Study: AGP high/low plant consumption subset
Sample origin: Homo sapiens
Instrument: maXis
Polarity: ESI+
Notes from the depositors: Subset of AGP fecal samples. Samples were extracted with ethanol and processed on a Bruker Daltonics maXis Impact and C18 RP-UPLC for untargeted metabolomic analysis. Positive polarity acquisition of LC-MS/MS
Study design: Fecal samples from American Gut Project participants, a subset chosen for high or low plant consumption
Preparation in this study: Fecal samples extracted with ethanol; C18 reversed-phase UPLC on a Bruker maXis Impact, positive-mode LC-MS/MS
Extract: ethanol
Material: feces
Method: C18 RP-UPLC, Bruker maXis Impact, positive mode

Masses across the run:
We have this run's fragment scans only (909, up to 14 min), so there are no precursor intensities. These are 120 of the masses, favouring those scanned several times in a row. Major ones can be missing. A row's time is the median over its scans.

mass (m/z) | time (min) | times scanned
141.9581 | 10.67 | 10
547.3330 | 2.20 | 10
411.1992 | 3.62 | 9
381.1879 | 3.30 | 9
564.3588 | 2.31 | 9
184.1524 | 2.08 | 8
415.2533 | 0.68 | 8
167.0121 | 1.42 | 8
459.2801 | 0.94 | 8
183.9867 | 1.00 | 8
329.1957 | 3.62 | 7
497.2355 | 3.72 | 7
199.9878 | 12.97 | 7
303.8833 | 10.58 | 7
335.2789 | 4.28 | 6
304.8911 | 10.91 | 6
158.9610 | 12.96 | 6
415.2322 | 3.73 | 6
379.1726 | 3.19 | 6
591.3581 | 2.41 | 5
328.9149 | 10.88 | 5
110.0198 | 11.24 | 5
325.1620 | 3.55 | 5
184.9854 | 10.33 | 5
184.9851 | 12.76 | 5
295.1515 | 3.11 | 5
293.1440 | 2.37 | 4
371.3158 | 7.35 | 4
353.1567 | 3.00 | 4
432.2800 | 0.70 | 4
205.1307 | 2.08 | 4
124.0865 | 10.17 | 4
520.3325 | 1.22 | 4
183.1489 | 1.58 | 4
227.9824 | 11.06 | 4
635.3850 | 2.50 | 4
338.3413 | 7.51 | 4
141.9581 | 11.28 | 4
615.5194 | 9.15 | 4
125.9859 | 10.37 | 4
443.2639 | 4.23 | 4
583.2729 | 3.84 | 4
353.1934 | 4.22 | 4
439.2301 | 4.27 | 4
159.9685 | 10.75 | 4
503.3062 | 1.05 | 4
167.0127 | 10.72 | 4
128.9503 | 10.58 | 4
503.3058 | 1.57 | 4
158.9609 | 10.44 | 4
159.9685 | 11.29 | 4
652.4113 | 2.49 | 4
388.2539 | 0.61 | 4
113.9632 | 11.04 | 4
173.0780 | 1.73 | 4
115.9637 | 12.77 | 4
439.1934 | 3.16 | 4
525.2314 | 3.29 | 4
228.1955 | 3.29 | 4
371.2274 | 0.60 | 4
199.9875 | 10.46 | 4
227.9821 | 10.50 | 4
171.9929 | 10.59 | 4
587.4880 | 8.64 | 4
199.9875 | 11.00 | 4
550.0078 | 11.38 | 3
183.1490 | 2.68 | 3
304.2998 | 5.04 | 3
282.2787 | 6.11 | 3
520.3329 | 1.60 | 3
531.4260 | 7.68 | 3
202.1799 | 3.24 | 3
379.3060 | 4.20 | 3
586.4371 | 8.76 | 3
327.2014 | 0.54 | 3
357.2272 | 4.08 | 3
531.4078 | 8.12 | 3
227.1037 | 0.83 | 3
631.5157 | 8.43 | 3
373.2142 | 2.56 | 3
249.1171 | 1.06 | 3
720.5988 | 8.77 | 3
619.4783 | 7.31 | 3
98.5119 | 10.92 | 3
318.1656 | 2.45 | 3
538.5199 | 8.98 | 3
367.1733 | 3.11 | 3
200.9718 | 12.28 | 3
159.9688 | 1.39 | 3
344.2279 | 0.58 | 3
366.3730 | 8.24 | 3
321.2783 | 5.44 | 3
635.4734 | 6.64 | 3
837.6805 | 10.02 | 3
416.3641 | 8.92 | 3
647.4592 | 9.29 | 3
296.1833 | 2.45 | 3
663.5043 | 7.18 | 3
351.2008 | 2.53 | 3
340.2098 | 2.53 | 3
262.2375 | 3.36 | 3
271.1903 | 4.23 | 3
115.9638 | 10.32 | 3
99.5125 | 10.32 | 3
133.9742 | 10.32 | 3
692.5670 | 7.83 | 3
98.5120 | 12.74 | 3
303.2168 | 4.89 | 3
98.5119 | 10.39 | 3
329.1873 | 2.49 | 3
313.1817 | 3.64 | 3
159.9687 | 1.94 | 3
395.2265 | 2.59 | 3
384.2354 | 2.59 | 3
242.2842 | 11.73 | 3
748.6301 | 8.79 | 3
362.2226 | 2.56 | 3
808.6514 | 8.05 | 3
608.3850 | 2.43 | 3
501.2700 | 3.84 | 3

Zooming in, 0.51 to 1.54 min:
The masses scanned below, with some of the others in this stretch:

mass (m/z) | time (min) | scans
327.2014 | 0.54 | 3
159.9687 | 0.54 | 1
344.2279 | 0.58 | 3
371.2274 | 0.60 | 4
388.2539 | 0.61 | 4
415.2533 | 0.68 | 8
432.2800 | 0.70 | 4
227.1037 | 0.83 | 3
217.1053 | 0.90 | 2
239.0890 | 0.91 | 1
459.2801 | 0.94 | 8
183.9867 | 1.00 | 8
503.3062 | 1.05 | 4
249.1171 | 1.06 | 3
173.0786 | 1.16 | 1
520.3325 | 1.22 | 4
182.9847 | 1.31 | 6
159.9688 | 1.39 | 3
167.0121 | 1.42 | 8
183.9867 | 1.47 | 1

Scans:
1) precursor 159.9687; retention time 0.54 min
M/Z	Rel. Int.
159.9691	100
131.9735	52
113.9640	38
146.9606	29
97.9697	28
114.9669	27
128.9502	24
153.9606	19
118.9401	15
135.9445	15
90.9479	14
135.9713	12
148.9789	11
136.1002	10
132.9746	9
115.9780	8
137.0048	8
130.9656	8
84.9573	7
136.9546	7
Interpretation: Likely inorganic or metal-containing ion.

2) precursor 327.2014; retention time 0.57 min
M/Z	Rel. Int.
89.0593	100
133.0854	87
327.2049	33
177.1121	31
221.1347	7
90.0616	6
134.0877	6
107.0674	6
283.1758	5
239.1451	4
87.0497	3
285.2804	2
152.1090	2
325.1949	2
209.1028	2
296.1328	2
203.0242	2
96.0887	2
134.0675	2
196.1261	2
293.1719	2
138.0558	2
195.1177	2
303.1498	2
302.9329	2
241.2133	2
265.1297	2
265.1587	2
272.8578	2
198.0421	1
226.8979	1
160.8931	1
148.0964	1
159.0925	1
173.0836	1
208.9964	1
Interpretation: heptaethylene glycol, OCCOCCOCCOCCOCCOCCOCCO; C14H30O8, [M+H]+. No standard was run. This scan alone may not settle the call.
Assigned peaks: 283.1758 C12H27O7+ (C2H4O lost) | 177.1121 C8H17O4+ | 133.0854 C6H13O3+ | 89.0593 C4H9O2+
Possible structures for C14H30O8 [M+H]+ (probability): heptaethylene glycol, OCCOCCOCCOCCOCCOCCOCCO: 0.93 | other: 0.07

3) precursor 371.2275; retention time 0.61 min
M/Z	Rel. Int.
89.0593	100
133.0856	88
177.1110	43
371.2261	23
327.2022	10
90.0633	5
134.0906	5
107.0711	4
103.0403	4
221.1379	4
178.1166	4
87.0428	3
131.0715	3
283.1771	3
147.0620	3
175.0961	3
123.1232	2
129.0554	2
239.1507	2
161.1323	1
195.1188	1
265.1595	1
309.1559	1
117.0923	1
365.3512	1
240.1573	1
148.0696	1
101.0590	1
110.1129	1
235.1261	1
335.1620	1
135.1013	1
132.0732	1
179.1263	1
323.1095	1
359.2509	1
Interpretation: [M+H]+ of C16H34O9: Octaethylene glycol, OCCOCCOCCOCCOCCOCCOCCOCCO, or an isomer much like it.
Assigned peaks: 371.2261 C16H35O9+ (precursor) | 327.2022 C14H31O8+ (C2H4O lost) | 177.1110 C8H17O4+ | 133.0856 C6H13O3+ | 89.0593 C4H9O2+
Possible structures for C16H34O9 [M+H]+ (probability): Octaethylene glycol, OCCOCCOCCOCCOCCOCCOCCOCCO: 0.45 | other: 0.55

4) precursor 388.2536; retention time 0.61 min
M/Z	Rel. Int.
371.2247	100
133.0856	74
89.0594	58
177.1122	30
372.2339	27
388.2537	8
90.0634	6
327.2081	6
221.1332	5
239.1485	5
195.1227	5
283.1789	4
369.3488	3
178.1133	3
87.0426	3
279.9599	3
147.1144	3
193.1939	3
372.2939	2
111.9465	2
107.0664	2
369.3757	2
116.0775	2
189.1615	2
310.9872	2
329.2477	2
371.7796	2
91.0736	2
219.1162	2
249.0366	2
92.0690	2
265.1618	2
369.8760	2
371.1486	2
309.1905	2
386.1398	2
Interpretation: Elutes with scan 3, and the two masses fit one molecule, C16H34O9, as [M+H]+ there and [M+NH4]+ here. [M+NH4]+ of C16H34O9; best candidate, uncertain: Octaethylene glycol, OCCOCCOCCOCCOCCOCCOCCOCCO. Class: Organooxygen compounds.
Assigned peaks: 388.2537 C16H38NO9+ (precursor) | 371.2247 C16H35O9+ (NH3 lost) | 239.1485 C10H23O6+ | 195.1227 C8H19O5+ | 177.1122 C8H17O4+ | 133.0856 C6H13O3+ | 89.0594 C4H9O2+
Possible structures for C16H34O9 [M+NH4]+ (probability): Octaethylene glycol, OCCOCCOCCOCCOCCOCCOCCOCCO: 0.56 | other: 0.44

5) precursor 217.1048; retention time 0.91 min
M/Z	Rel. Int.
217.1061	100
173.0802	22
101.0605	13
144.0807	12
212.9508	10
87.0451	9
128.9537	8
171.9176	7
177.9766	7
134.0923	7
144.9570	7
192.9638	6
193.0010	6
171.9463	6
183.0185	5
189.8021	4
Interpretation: Best ion formula, uncertain: C9H14N4NaO+. This scan alone may not settle the call.

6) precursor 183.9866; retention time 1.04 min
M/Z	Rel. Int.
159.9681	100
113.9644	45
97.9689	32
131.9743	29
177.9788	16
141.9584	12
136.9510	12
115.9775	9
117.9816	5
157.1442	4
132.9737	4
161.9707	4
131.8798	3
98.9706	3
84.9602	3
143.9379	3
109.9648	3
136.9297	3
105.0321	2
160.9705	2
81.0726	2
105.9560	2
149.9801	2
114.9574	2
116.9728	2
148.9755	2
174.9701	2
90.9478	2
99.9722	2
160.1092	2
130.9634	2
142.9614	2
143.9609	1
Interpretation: Likely inorganic or metal-containing ion.

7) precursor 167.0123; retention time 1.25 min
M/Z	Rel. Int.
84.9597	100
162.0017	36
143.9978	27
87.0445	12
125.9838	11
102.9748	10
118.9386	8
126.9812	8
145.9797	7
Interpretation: Likely inorganic or metal-containing ion.

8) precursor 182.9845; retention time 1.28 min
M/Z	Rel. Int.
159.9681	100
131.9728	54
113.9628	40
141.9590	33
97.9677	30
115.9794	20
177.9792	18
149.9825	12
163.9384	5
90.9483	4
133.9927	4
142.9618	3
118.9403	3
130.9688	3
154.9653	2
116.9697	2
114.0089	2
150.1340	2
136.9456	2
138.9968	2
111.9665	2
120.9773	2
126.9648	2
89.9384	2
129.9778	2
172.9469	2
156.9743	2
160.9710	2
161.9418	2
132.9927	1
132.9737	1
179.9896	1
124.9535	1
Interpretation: Likely inorganic or metal-containing ion.

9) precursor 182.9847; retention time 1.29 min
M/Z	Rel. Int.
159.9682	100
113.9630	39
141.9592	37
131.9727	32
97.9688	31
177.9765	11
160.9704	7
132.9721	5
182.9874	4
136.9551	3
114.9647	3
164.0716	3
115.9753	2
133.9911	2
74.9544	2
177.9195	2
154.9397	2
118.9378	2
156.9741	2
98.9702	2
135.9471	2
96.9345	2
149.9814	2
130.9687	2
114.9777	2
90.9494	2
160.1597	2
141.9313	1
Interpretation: Likely inorganic or metal-containing ion.

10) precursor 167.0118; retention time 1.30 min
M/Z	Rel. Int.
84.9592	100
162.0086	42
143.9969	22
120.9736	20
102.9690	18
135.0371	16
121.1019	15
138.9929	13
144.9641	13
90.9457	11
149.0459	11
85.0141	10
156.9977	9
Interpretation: Likely inorganic or metal-containing ion. This scan alone may not settle the call.

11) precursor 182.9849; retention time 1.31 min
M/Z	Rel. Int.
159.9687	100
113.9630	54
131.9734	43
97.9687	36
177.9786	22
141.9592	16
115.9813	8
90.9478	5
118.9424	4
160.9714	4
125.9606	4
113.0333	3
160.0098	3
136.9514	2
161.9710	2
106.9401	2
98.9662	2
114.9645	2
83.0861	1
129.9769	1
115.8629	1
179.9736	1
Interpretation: Likely inorganic or metal-containing ion.

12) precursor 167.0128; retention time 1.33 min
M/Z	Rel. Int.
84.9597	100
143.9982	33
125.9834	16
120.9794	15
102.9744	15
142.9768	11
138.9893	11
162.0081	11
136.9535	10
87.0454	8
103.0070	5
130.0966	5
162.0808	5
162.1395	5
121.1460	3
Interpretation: Likely inorganic or metal-containing ion.

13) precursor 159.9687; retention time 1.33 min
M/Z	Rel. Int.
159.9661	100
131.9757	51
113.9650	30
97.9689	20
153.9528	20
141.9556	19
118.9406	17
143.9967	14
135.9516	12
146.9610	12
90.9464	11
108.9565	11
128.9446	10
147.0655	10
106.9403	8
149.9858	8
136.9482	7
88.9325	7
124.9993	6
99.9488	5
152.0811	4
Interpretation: Likely inorganic or metal-containing ion.

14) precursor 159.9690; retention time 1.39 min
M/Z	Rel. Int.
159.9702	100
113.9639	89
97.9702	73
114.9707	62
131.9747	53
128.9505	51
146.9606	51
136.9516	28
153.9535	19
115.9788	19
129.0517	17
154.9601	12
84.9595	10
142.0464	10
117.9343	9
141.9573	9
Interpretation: Likely inorganic or metal-containing ion.

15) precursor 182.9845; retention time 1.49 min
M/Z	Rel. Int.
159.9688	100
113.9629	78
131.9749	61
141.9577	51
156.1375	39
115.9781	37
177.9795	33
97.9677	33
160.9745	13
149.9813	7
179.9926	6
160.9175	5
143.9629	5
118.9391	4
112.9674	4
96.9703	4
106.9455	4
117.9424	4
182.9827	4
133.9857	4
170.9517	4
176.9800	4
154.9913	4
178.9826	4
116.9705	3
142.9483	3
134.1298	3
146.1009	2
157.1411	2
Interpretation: Likely inorganic or metal-containing ion.

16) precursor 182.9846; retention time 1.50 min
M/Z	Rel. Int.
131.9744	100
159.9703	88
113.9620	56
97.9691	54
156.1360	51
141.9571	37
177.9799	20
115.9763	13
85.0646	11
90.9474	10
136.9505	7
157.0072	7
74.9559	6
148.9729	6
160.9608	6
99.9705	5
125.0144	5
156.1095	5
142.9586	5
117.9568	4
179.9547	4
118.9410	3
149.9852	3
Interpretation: Likely inorganic or metal-containing ion.

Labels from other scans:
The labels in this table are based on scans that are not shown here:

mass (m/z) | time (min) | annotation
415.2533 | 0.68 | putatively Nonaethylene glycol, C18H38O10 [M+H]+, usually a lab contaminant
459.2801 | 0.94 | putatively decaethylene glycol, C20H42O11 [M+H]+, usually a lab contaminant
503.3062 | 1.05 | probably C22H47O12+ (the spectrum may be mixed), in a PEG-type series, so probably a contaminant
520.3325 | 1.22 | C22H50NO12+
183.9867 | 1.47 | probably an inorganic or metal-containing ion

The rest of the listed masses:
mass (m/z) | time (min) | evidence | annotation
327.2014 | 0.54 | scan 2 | likely heptaethylene glycol, C14H30O8 [M+H]+, usually a lab contaminant
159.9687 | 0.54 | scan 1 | probably an inorganic or metal-containing ion
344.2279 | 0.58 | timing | probably [M+NH4]+ of the molecule that gives 327.2014 (likely heptaethylene glycol), usually a lab contaminant
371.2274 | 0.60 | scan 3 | Octaethylene glycol or an isomer, C16H34O9 [M+H]+, usually a lab contaminant
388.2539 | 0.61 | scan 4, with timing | probably [M+NH4]+ of the molecule that gives 371.2274 (Octaethylene glycol or an isomer), usually a lab contaminant
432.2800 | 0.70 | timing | probably [M+NH4]+ of the molecule that gives 415.2533 (putatively Nonaethylene glycol), usually a lab contaminant
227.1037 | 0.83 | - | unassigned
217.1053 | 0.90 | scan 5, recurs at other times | tentatively C9H14N4NaO+ (perhaps background, or a peak's tail)
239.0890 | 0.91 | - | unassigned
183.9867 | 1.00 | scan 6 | probably an inorganic or metal-containing ion
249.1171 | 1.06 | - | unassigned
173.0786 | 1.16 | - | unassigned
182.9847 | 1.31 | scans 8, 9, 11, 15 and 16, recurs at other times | probably an inorganic or metal-containing ion (perhaps background, or a peak's tail)
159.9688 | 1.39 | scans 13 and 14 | probably an inorganic or metal-containing ion
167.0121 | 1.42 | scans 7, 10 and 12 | probably an inorganic or metal-containing ion

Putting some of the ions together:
- At 0.54 min, 2 masses probably come from one molecule, likely heptaethylene glycol (C14H30O8), usually a lab contaminant: 327.2014 [M+H]+ and 344.2279 [M+NH4]+.
- At 0.60 min, 2 masses probably come from one molecule, Octaethylene glycol or an isomer (C16H34O9), usually a lab contaminant: 371.2274 [M+H]+ and 388.2539 [M+NH4]+.
- At 0.68 min, 2 masses probably come from one molecule, putatively Nonaethylene glycol (C18H38O10), usually a lab contaminant: 415.2533 [M+H]+ and 432.2800 [M+NH4]+.